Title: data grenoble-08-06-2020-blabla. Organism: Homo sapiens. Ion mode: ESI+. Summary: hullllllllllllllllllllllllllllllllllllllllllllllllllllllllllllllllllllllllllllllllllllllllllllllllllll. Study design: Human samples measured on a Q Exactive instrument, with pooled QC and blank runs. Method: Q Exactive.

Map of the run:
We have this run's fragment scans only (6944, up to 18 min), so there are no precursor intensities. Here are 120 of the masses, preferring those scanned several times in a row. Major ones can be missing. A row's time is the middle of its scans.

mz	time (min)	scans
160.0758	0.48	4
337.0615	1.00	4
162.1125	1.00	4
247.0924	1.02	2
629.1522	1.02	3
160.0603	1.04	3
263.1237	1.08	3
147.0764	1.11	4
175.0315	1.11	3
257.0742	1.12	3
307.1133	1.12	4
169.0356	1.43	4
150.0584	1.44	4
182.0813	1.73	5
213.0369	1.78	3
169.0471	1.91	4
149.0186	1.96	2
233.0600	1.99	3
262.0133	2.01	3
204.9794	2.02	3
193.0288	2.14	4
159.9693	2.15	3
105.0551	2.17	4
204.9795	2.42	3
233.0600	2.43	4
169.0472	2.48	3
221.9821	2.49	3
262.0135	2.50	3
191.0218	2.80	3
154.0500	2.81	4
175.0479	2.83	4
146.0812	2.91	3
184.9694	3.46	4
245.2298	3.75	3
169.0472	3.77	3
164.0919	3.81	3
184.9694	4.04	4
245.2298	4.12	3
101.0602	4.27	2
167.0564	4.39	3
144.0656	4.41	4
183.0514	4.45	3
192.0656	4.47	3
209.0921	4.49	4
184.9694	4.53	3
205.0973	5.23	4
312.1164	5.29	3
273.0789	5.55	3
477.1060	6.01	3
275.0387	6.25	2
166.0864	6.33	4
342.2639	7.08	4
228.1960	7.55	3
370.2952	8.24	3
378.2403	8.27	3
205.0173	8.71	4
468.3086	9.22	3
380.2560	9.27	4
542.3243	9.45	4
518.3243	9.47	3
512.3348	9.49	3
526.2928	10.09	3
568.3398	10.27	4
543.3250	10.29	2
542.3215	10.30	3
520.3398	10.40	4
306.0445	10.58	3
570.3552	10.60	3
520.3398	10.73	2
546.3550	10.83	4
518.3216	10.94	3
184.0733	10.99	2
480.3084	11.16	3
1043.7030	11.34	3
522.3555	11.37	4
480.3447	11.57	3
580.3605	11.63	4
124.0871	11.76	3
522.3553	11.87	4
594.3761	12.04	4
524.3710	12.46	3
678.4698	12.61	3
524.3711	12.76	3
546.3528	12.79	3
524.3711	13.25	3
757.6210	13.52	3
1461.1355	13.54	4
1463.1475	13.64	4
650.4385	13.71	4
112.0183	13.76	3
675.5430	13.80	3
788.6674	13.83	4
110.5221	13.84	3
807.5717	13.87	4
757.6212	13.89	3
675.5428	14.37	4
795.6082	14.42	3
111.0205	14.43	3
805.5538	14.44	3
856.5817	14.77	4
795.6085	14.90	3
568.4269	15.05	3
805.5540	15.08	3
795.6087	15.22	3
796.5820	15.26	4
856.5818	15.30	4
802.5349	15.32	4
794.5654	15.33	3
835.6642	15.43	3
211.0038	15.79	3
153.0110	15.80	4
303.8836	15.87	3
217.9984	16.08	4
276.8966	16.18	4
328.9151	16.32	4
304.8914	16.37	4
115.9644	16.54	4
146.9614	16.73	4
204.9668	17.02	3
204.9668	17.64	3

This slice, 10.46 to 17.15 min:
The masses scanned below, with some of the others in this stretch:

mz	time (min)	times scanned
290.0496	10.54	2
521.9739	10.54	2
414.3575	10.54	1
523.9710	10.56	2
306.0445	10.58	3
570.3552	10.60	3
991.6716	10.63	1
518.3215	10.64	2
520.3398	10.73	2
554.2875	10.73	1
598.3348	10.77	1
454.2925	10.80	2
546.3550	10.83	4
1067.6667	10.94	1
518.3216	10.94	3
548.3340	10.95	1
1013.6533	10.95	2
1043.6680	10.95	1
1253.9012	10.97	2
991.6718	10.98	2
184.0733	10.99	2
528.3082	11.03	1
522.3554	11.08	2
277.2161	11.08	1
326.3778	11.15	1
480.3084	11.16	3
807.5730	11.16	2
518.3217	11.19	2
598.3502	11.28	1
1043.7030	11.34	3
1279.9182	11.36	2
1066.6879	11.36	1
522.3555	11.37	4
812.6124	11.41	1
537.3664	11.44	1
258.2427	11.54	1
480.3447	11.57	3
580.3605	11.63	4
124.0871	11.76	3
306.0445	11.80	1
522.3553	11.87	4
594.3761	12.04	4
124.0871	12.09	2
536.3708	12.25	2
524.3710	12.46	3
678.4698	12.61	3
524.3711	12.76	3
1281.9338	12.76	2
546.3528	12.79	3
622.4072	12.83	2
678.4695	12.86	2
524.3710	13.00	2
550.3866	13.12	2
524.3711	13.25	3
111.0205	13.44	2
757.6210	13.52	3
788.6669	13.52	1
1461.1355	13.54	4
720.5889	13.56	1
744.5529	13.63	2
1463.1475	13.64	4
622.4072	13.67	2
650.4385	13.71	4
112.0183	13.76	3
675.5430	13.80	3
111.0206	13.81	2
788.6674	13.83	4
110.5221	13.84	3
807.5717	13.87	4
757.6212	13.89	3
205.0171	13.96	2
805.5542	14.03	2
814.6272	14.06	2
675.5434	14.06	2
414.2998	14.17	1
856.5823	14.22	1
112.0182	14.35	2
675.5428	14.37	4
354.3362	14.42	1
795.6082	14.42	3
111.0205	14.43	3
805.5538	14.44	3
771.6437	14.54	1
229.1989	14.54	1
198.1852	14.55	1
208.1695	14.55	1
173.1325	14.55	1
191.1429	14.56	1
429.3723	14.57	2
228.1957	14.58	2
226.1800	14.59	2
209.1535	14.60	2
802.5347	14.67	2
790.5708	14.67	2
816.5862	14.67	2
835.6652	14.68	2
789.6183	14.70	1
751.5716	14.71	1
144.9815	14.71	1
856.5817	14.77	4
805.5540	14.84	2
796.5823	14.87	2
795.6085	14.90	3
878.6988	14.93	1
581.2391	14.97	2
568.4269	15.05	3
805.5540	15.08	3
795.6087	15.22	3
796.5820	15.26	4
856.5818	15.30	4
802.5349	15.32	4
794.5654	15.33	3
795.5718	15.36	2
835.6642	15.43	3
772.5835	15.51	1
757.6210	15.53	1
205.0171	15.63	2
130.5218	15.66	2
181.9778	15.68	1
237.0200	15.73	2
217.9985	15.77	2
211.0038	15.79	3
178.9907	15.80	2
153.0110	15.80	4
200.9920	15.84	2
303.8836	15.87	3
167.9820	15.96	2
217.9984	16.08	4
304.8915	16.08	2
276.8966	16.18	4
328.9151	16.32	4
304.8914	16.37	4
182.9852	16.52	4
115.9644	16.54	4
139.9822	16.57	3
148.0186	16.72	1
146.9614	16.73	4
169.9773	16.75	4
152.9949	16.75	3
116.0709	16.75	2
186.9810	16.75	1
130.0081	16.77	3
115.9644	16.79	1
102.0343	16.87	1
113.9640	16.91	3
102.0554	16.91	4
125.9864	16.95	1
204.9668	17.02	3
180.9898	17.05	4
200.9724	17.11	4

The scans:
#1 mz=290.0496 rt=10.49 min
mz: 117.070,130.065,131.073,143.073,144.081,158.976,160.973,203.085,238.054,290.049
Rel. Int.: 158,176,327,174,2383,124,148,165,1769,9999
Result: Ion C16H14Cl2N+, likely [M+H]+ of C16H13Cl2N; structure open. Confidence 0.98.
Fragment ions:
- 117.070 = C9H9+
- 130.065 = C9H8N+
- 131.073 = C9H9N+•
- 144.081 = C10H10N+
- 158.976 = C7H5Cl2+
- 290.049 = C16H14Cl2N+ precursor

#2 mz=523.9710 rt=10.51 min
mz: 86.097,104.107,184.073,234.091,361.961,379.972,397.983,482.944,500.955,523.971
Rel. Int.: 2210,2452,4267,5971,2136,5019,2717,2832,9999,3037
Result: Low-mass fragments fit 104.107 C5H14NO+, 86.097 C5H12N+. No confident formula. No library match.

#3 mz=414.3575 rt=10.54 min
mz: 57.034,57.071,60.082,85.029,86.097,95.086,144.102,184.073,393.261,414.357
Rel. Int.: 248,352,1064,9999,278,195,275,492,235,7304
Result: Fragments are those of a acylcarnitine. Mass fits CAR 17:0, C24H47NO4, as [M+H]+. The spectrum gives chain length, not branching or attachment site.
Fragment ions:
- 60.082 = C3H10N+
- 85.029 = C4H5O2+
- 414.357 = C24H48NO4+ precursor

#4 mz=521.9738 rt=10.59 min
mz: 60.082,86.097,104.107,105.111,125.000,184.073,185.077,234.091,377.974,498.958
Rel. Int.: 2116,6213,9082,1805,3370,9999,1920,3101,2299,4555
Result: Low-mass fragments fit 104.107 C5H14NO+, 86.097 C5H12N+, 60.082 C3H10N+. No confident formula. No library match.

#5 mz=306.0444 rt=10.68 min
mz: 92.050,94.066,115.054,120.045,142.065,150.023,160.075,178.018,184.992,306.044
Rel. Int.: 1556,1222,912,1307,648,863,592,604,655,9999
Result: Ion C16H14Cl2NO+, likely [M+H]+ of C16H13Cl2NO; structure open. Confidence 0.98.
Fragment ions:
- 92.050 = C6H6N+
- 94.066 = C6H8N+
- 115.054 = C9H7+
- 120.045 = C7H6NO+
- 142.065 = C10H8N+
- 150.023 = C9H7Cl+•
- 160.075 = C10H10NO+
- 178.018 = C10H7ClO+•
- 184.992 = C9H7Cl2+
- 306.044 = C16H14Cl2NO+ precursor

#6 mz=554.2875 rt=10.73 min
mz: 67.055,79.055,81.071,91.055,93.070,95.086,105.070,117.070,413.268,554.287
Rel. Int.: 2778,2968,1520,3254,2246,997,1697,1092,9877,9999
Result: C28H45NO8P+ fits the precursor's mass; [M+H]+ of C28H44NO8P. Structure not assigned.
Fragment ions:
- 67.055 = C5H7+
- 79.055 = C6H7+
- 81.071 = C6H9+
- 91.055 = C7H7+
- 93.070 = C7H9+
- 95.086 = C7H11+
- 105.070 = C8H9+
- 117.070 = C9H9+
- 554.287 = C28H45NO8P+ precursor

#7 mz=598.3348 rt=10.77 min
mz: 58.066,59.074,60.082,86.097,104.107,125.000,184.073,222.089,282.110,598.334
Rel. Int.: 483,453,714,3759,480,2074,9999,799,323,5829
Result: Tentative formulas, best first: C27H53NO11P+ 0.55; C32H49NNaO8+ 0.45. If right, neutral C27H52NO11P, [M+H]+. If C27H53NO11P+: assigned ions: 222.089 C8H17NO4P+, 184.073 C5H15NO4P+, 125.000 C2H6O4P+, 104.107 C5H14NO+, 86.097 C5H12N+, 60.082 C3H10N+, 58.066 C3H8N+. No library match.

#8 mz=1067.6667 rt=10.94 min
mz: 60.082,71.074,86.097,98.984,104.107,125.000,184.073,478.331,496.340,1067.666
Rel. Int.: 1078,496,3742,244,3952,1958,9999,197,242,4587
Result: Low-mass fragments fit 104.107 C5H14NO+, 86.097 C5H12N+, 60.082 C3H10N+. No confident formula. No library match.

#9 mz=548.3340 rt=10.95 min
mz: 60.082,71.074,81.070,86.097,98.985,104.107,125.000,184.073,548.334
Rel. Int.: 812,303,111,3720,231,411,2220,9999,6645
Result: Composition C27H51NO8P+; not identified further. Confidence 0.94.
Fragment ions:
- 60.082 = C3H10N+
- 86.097 = C5H12N+
- 104.107 = C5H14NO+
- 125.000 = C2H6O4P+
- 184.073 = C5H15NO4P+
- 548.334 = C27H51NO8P+ precursor

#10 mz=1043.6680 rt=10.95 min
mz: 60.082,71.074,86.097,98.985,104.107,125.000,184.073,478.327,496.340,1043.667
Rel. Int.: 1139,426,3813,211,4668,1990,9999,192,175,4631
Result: Low-mass fragments fit 104.107 C5H14NO+, 86.097 C5H12N+, 60.082 C3H10N+. No confident formula. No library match.

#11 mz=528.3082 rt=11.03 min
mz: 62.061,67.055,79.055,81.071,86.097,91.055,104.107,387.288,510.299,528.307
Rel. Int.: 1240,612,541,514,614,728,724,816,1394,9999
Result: Composition C27H47NO7P+; not identified further. Confidence 1.00. Class: Glycerophospholipids.
Fragment ions:
- 62.061 = C2H8NO+
- 67.055 = C5H7+
- 79.055 = C6H7+
- 81.071 = C6H9+
- 86.097 = C5H12N+
- 91.055 = C7H7+
- 104.107 = C5H14NO+
- 510.299 = C27H45NO6P+
- 528.307 = C27H47NO7P+ precursor

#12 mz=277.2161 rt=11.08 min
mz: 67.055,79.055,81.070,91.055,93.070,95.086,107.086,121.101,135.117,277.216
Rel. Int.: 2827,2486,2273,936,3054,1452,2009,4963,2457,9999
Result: Composition C18H29O2+; not identified further. Confidence 1.00. Class: Fatty Acyls.
Fragment ions:
- 67.055 = C5H7+
- 79.055 = C6H7+
- 81.070 = C6H9+
- 91.055 = C7H7+
- 93.070 = C7H9+
- 95.086 = C7H11+
- 107.086 = C8H11+
- 121.101 = C9H13+
- 135.117 = C10H15+
- 277.216 = C18H29O2+ precursor

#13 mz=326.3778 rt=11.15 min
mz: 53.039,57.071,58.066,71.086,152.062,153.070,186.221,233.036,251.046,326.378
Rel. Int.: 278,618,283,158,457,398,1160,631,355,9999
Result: [M]+ of C22H48N; a weak lead is Didecyl-dimethylammonium, CCCCCCCCCC[N+](C)(C)CCCCCCCCCC or something close to it. Confidence 0.68.
Fragment ions:
- 57.071 = C4H9+
- 58.066 = C3H8N+
- 71.086 = C5H11+
- 186.221 = C12H28N+
- 326.378 = C22H48N+ precursor

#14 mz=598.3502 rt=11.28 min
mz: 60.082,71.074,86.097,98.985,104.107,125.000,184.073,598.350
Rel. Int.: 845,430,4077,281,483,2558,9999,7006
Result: Best ion formula, uncertain: C31H53NO8P+. Confidence 0.75. Class: Glycerophospholipids.
Fragment ions:
- 60.082 = C3H10N+
- 86.097 = C5H12N+
- 104.107 = C5H14NO+
- 125.000 = C2H6O4P+
- 184.073 = C5H15NO4P+
- 598.350 = C31H53NO8P+ precursor

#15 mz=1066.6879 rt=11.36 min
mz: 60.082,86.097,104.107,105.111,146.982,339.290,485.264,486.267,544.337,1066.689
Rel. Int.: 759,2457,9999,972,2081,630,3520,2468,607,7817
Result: Composition C52H104N2NaO14P2+; not identified further. What was isolated is the M+1 isotope of that ion. Confidence 0.97.

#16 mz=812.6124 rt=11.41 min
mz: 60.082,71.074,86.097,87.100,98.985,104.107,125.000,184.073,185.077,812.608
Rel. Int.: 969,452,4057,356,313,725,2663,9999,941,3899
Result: [M+H]+ of PC 38:3, C46H86NO8P. Confidence 0.98.
Fragment ions:
- 60.082 = C3H10N+
- 86.097 = C5H12N+
- 104.107 = C5H14NO+
- 125.000 = C2H6O4P+
- 184.073 = C5H15NO4P+

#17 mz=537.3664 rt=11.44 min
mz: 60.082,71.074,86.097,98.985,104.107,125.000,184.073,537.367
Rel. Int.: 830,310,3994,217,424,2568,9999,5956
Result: Composition C26H54N2O7P+; not identified further. Confidence 0.93.
Fragment ions:
- 60.082 = C3H10N+
- 86.097 = C5H12N+
- 104.107 = C5H14NO+
- 125.000 = C2H6O4P+
- 184.073 = C5H15NO4P+
- 537.367 = C26H54N2O7P+ precursor

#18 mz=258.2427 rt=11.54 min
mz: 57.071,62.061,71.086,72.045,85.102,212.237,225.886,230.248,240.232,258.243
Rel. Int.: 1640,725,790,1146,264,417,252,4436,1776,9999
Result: Ion C15H32NO2+, likely [M+H]+ of C15H31NO2; structure open.

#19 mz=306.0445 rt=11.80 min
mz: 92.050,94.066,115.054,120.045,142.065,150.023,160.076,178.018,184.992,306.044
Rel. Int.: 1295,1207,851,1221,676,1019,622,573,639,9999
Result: Ion C16H14Cl2NO+, likely [M+H]+ of C16H13Cl2NO; structure open. Confidence 0.98.
Fragment ions:
- 92.050 = C6H6N+
- 94.066 = C6H8N+
- 115.054 = C9H7+
- 120.045 = C7H6NO+
- 142.065 = C10H8N+
- 150.023 = C9H7Cl+•
- 160.076 = C10H10NO+
- 178.018 = C10H7ClO+•
- 184.992 = C9H7Cl2+
- 306.044 = C16H14Cl2NO+ precursor

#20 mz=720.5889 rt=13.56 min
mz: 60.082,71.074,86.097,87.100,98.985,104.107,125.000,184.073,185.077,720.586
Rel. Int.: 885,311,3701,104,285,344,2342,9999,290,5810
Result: ether phosphatidylcholine; PC O-32:0; C40H82NO7P; [M+H]+.
Fragment ions:
- 60.082 = C3H10N+
- 86.097 = C5H12N+
- 125.000 = C2H6O4P+
- 184.073 = C5H15NO4P+
- 720.586 = C40H83NO7P+ precursor

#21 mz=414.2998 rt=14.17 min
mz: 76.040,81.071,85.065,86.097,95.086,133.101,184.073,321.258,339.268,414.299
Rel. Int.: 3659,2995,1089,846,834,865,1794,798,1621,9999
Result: Neutral losses: C2H5NO2 to 339.268. Low-mass fragments fit 133.101 C10H13+, 95.086 C7H11+, 86.097 C5H12N+, 85.065 C5H9O+, 81.071 C6H9+, 76.040 C2H6NO2+. No confident formula. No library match.

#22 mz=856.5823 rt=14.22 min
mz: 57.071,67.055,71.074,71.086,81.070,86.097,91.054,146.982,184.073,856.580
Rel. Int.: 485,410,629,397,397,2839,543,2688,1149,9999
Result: Low-mass fragments fit 91.054 C7H7+, 86.097 C5H12N+, 81.070 C6H9+, 71.086 C5H11+, 67.055 C5H7+, 57.071 C4H9+. No confident formula. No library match.

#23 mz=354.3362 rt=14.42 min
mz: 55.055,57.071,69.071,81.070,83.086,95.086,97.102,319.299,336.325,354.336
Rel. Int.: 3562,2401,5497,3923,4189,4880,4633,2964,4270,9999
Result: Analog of FA 22:1 amide; mass difference +15.9949, +O. 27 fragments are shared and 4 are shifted. Likely C22H43NO2, observed as [M+H]+. The formula is firmer than the structure.
Fragment ions:
- 55.055 = C4H7+
- 57.071 = C4H9+
- 69.071 = C5H9+
- 81.070 = C6H9+
- 83.086 = C6H11+
- 95.086 = C7H11+
- 97.102 = C7H13+
- 354.336 = C22H44NO2+ precursor

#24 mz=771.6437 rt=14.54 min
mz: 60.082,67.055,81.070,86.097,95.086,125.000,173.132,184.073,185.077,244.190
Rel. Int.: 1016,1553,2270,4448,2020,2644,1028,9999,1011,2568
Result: Low-mass fragments fit 95.086 C7H11+, 86.097 C5H12N+, 81.070 C6H9+, 67.055 C5H7+, 60.082 C3H10N+. No confident formula. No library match.

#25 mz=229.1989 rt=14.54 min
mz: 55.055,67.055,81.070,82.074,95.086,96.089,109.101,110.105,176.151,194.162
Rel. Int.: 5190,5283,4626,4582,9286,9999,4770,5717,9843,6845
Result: Composition C13H26NO2+; not identified further. What was isolated is the M+1 isotope of that ion.

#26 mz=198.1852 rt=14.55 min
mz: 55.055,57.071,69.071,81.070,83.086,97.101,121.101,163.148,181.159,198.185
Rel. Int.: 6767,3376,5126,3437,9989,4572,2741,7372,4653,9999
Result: Composition C12H24NO+; not identified further. Confidence 1.00. Class: Fatty Acyls.
Fragment ions:
- 55.055 = C4H7+
- 57.071 = C4H9+
- 69.071 = C5H9+
- 81.070 = C6H9+
- 83.086 = C6H11+
- 97.101 = C7H13+
- 121.101 = C9H13+
- 163.148 = C12H19+
- 181.159 = C12H21O+
- 198.185 = C12H24NO+ precursor
Chance of each structure for C12H25NO2 [M+H-H2O]+:
- 3-hydroxydodecanamide, CCCCCCCCCC(O)CC(N)=O 7%
- CCCCCCC(O)CCCCC(N)=O (in silico) 3%
- not listed 90%

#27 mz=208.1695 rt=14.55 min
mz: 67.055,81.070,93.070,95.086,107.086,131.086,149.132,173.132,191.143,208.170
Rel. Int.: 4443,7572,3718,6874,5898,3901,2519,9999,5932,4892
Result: Composition C13H22NO+; not identified further. Confidence 0.99.
Fragment ions:
- 67.055 = C5H7+
- 81.070 = C6H9+
- 93.070 = C7H9+
- 95.086 = C7H11+
- 107.086 = C8H11+
- 131.086 = C10H11+
- 149.132 = C11H17+
- 173.132 = C13H17+
- 208.170 = C13H22NO+ precursor

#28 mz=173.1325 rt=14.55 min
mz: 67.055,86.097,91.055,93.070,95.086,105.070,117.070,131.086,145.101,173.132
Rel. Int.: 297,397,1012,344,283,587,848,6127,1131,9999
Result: Composition C13H17+; not identified further. Confidence 0.99.
Fragment ions:
- 67.055 = C5H7+
- 91.055 = C7H7+
- 93.070 = C7H9+
- 95.086 = C7H11+
- 105.070 = C8H9+
- 117.070 = C9H9+
- 131.086 = C10H11+
- 145.101 = C11H13+
- 173.132 = C13H17+ precursor

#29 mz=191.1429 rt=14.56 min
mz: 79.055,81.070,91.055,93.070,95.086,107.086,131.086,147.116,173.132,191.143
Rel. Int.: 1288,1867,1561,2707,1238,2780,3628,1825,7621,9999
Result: Composition C13H19O+; not identified further. Confidence 1.00.
Fragment ions:
- 79.055 = C6H7+
- 81.070 = C6H9+
- 91.055 = C7H7+
- 93.070 = C7H9+
- 95.086 = C7H11+
- 107.086 = C8H11+
- 131.086 = C10H11+
- 173.132 = C13H17+
- 191.143 = C13H19O+ precursor

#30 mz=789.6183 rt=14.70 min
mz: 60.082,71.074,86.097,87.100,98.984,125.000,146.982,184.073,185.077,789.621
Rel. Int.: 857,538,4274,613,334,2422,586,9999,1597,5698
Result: Low-mass fragments fit 86.097 C5H12N+, 60.082 C3H10N+. No confident formula. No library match.

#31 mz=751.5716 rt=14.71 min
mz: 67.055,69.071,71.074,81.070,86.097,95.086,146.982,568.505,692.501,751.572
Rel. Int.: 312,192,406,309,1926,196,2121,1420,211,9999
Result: Ion C41H81N2NaO6P+, likely [M+Na]+ of C41H81N2O6P; structure open. Confidence 0.98.
Fragment ions:
- 67.055 = C5H7+
- 69.071 = C5H9+
- 81.070 = C6H9+
- 86.097 = C5H12N+
- 95.086 = C7H11+
- 146.982 = C2H5NaO4P+
- 692.501 = C38H72NNaO6P+
- 751.572 = C41H81N2NaO6P+ precursor

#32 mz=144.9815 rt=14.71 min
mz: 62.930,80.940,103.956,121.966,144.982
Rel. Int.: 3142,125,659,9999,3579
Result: Likely inorganic or metal-containing ion. Confidence 0.80.

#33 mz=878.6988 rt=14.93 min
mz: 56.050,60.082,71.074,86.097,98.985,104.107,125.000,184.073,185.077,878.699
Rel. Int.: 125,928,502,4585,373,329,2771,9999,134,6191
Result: Lipid: PC O-44:5 (C52H96NO7P, [M+H]+).
Fragment ions:
- 60.082 = C3H10N+
- 86.097 = C5H12N+
- 125.000 = C2H6O4P+
- 184.073 = C5H15NO4P+
- 878.699 = C52H97NO7P+ precursor

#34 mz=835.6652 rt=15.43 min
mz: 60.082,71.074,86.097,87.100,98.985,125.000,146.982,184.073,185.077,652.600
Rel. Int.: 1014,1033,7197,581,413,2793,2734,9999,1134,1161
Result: Composition C47H93N2NaO6P+; not identified further. Confidence 0.92. Class: Sphingolipids.
Fragment ions:
- 60.082 = C3H10N+
- 86.097 = C5H12N+
- 146.982 = C2H5NaO4P+

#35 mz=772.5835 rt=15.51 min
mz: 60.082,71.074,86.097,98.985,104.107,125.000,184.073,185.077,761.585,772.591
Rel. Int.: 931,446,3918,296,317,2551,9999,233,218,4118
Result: Best ion formula, uncertain: C43H83NO8P+.
Fragment ions:
- 60.082 = C3H10N+
- 86.097 = C5H12N+
- 125.000 = C2H6O4P+
- 184.073 = C5H15NO4P+
- 772.591 = C43H83NO8P+ precursor

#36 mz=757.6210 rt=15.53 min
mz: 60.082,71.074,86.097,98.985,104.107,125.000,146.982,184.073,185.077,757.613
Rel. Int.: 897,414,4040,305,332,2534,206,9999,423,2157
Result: [M+H]+ of SM 38:2;O2, C43H85N2O6P. Confidence 0.98.
Fragment ions:
- 60.082 = C3H10N+
- 86.097 = C5H12N+
- 125.000 = C2H6O4P+
- 184.073 = C5H15NO4P+

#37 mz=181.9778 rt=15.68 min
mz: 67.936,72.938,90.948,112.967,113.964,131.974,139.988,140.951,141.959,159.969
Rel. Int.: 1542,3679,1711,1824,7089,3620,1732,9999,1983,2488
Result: Likely inorganic or metal-containing ion. Confidence 0.80.

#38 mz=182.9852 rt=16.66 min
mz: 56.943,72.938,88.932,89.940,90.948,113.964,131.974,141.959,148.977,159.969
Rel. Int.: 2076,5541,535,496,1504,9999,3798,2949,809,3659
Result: Likely inorganic or metal-containing ion. Confidence 0.80.

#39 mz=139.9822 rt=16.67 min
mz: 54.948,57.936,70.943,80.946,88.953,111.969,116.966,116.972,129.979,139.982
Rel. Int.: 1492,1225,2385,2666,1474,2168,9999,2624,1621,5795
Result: Likely inorganic or metal-containing ion. Confidence 0.80.

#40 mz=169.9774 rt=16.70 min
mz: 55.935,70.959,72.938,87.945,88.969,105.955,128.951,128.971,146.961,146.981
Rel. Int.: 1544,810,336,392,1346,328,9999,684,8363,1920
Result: Likely inorganic or metal-containing ion. Confidence 0.80.

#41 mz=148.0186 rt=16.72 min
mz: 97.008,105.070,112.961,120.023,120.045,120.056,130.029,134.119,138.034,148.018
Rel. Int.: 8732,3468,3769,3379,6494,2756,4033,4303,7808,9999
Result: Likely metal adduct ion. Confidence 0.54.

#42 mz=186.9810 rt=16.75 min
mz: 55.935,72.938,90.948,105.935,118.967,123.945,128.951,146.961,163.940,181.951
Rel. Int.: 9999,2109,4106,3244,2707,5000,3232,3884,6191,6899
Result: Likely inorganic or metal-containing ion. Confidence 0.80.

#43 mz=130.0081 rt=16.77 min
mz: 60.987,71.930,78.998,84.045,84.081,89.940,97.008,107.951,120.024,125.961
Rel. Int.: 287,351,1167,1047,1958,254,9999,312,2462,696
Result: Reads as aluminium adduct ion (AlC3H5NO3+). Confidence 0.52.

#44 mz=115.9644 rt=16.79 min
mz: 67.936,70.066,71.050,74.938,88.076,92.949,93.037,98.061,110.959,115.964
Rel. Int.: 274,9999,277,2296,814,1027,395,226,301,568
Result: Reads as nickel adduct ion (NiC2H4NO+). A better scan would help confirm this. Confidence 0.81.

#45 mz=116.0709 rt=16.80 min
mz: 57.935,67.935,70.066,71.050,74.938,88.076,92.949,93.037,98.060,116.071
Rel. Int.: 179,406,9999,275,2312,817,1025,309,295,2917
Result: [M+H]+ of C5H9NO2, probably Proline, O=C(O)C1CCCN1. Confidence 0.77. Class: Carboxylic acids and derivatives.
Fragment ions:
- 70.066 = C4H8N+ pyrrolinium (proline/pyrrolidine immonium)
- 88.076 = C4H10NO+
- 116.071 = C5H10NO2+ precursor
Chance of each structure for C5H9NO2 [M+H]+:
- Proline, O=C(O)C1CCCN1 77%
- 2-(prop-1-enylamino)acetic acid, CC=CNCC(=O)O 3%
- not listed 20%

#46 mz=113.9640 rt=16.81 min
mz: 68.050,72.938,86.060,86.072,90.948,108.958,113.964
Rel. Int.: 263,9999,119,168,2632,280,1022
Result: Reads as iron adduct ion (FeC2H4NO+). Confidence 0.97.

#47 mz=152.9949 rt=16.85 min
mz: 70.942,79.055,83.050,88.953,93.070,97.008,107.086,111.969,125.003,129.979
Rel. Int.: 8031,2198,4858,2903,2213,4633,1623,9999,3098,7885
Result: No confident formula. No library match.

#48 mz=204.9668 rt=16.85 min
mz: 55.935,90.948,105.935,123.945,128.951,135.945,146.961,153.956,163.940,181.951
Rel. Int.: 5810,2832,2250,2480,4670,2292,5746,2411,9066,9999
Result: Likely inorganic or metal-containing ion. Confidence 0.80.

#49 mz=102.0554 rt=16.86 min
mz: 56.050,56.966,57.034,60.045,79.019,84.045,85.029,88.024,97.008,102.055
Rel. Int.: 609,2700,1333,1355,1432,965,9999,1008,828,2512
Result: Ion C4H8NO2+, likely [M+H]+ of C4H7NO2; structure open. Confidence 0.75.
Fragment ions:
- 56.050 = C3H6N+
- 57.034 = C3H5O+
- 60.045 = C2H6NO+
- 84.045 = C4H6NO+
- 85.029 = C4H5O2+
- 102.055 = C4H8NO2+ precursor
Chance of each structure for C4H7NO2 [M+H]+:
- Acetoacetamide, CC(=O)CC(N)=O 17%
- not listed 83%

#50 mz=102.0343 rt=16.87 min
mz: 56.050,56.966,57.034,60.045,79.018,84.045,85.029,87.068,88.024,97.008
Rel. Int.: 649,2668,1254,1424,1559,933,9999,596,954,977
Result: No confident formula. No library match.

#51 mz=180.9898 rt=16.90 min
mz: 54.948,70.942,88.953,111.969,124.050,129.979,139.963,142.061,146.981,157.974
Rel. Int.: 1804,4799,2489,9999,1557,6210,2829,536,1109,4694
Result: Likely inorganic or metal-containing ion. Confidence 0.80.

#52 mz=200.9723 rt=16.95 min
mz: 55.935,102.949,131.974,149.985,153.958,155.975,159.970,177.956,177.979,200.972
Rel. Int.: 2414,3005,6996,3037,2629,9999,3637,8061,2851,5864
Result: Likely inorganic or metal-containing ion. Confidence 0.80.

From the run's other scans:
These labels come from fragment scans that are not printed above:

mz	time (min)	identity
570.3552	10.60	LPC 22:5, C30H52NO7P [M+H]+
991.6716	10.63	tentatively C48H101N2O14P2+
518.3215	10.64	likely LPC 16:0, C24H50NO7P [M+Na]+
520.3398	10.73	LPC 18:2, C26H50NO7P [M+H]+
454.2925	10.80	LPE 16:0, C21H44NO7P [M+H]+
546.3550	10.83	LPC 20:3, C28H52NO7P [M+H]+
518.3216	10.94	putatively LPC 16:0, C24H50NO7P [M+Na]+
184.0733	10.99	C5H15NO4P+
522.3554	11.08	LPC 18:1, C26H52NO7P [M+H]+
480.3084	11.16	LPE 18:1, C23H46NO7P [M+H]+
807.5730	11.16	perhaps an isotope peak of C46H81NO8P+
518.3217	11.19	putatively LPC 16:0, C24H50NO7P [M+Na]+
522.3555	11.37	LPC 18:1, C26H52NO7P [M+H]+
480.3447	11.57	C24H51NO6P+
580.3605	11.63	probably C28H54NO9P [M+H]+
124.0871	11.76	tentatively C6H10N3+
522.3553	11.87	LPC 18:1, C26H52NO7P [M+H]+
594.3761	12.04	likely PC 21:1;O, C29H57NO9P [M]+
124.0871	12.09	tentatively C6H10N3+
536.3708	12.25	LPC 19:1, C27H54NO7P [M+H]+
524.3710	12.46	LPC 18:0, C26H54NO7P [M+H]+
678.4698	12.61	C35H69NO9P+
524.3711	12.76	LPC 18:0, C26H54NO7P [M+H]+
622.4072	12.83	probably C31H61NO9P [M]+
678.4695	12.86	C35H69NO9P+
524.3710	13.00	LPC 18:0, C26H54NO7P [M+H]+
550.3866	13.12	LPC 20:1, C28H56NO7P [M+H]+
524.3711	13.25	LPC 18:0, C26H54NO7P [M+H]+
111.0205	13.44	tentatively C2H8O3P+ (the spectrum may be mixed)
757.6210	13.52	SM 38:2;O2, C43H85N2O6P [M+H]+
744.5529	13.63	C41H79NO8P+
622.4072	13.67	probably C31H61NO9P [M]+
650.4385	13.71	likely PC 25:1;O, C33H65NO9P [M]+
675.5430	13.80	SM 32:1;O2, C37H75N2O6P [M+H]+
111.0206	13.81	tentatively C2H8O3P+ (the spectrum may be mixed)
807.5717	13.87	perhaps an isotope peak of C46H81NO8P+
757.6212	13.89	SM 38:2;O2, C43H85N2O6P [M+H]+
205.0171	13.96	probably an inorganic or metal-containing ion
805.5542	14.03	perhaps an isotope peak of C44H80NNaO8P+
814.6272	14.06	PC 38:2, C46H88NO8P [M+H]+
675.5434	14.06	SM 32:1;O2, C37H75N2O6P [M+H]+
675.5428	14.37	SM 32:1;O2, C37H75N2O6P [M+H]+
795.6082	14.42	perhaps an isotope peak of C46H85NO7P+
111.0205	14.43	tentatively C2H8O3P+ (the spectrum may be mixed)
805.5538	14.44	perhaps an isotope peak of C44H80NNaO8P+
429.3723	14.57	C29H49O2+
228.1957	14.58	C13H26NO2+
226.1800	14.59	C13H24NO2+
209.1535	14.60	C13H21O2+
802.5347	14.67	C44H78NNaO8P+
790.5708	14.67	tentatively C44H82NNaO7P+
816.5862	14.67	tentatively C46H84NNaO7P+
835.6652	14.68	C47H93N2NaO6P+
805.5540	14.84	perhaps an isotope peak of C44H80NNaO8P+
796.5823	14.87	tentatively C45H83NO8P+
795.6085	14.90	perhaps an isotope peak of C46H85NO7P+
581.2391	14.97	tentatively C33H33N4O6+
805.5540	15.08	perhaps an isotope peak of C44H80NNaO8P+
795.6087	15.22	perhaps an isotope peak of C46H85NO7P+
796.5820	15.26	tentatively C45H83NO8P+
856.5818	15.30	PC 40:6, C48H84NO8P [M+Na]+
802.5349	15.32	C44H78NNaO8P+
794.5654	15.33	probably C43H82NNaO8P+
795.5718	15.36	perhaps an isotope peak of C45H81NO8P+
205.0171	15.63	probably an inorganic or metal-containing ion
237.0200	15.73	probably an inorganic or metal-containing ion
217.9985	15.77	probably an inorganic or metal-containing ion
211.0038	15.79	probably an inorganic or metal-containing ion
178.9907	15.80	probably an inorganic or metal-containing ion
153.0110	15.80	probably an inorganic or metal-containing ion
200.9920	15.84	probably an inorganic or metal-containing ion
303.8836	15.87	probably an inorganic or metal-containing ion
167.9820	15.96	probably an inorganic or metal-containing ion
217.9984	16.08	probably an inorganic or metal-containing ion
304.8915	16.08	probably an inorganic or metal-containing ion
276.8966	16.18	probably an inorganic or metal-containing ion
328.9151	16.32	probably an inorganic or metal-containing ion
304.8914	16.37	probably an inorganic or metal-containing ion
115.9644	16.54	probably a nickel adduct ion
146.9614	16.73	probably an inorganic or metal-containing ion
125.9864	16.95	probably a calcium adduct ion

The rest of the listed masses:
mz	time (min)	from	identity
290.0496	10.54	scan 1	probably C16H13Cl2N [M+H]+
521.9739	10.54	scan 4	unassigned
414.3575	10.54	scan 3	CAR 17:0, C24H47NO4 [M+H]+
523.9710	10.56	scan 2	unassigned
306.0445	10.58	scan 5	probably C16H13Cl2NO [M+H]+
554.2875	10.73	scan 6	probably C28H44NO8P [M+H]+
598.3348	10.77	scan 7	unassigned
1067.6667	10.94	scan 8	unassigned
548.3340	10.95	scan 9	C27H51NO8P+
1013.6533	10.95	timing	probably [2M+Na]+ of the molecule that gives 518.3216 (putatively LPC 16:0)
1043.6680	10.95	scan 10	unassigned
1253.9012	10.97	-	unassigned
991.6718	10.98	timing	probably [2M+H]+ of the molecule that gives 518.3216 (putatively LPC 16:0)
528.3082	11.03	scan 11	C27H47NO7P+
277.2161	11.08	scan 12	C18H29O2+
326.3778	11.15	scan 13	tentatively Didecyl-dimethylammonium or an isomer, C22H48N [M]+, usually a lab contaminant
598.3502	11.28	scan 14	tentatively C31H53NO8P+
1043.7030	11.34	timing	probably [2M+H]+ of the molecule that gives 522.3555 (LPC 18:1)
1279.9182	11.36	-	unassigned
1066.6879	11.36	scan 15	perhaps an isotope peak of C52H104N2NaO14P2+
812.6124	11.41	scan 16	PC 38:3, C46H86NO8P [M+H]+
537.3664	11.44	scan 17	C26H54N2O7P+
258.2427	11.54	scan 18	probably C15H31NO2 [M+H]+
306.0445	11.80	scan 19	probably C16H13Cl2NO [M+H]+
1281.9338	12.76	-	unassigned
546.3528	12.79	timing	probably [M+Na]+ of the molecule that gives 524.3711 (LPC 18:0)
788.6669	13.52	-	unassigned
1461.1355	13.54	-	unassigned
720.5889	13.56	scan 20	PC O-32:0, C40H82NO7P [M+H]+
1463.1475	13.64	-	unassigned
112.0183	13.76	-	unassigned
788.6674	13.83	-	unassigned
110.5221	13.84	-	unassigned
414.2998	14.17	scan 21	unassigned
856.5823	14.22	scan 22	unassigned
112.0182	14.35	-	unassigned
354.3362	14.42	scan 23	probably C22H43NO2 [M+H]+
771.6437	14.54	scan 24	unassigned
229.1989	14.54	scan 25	perhaps an isotope peak of C13H26NO2+
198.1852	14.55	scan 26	C12H24NO+
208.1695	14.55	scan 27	C13H22NO+
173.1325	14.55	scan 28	C13H17+
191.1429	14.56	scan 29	C13H19O+
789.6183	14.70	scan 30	unassigned
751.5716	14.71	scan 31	probably C41H81N2O6P [M+Na]+
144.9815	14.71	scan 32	probably an inorganic or metal-containing ion
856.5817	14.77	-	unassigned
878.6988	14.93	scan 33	PC O-44:5, C52H96NO7P [M+H]+
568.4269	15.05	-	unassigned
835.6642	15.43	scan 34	C47H93N2NaO6P+
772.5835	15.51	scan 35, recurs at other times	tentatively C43H83NO8P+ (perhaps background, or a peak's tail)
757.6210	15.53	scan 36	SM 38:2;O2, C43H85N2O6P [M+H]+
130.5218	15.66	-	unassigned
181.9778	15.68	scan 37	probably an inorganic or metal-containing ion
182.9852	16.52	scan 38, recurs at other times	probably an inorganic or metal-containing ion (perhaps background, or a peak's tail)
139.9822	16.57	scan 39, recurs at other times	probably an inorganic or metal-containing ion (perhaps background, or a peak's tail)
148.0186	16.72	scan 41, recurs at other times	probably a metal adduct ion (perhaps background, or a peak's tail)
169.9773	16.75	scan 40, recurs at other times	probably an inorganic or metal-containing ion (perhaps background, or a peak's tail)
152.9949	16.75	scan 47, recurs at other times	unassigned (perhaps background, or a peak's tail)
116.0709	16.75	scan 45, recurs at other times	likely Proline, C5H9NO2 [M+H]+ (perhaps background, or a peak's tail)
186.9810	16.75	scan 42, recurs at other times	probably an inorganic or metal-containing ion (perhaps background, or a peak's tail)
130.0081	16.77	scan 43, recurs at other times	probably an aluminium adduct ion (perhaps background, or a peak's tail)
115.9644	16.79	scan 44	probably a nickel adduct ion
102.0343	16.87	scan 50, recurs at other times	unassigned (perhaps background, or a peak's tail)
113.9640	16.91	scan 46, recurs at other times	probably an iron adduct ion (perhaps background, or a peak's tail)
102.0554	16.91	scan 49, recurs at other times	probably C4H7NO2 [M+H]+ (perhaps background, or a peak's tail)
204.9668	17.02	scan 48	probably an inorganic or metal-containing ion
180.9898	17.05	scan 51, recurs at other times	probably an inorganic or metal-containing ion (perhaps background, or a peak's tail)
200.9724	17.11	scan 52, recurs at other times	probably an inorganic or metal-containing ion (perhaps background, or a peak's tail)

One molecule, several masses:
- At 10.94 min, 3 masses probably come from one molecule, putatively LPC 16:0 (C24H50NO7P): 518.3216 [M+Na]+, 991.6718 [2M+H]+ and 1013.6533 [2M+Na]+.
- At 11.37 min, 2 masses probably come from one molecule, LPC 18:1 (C26H52NO7P): 522.3555 [M+H]+ and 1043.7030 [2M+H]+.
- At 12.76 min, 2 masses probably come from one molecule, LPC 18:0 (C26H54NO7P): 524.3711 [M+H]+ and 546.3528 [M+Na]+.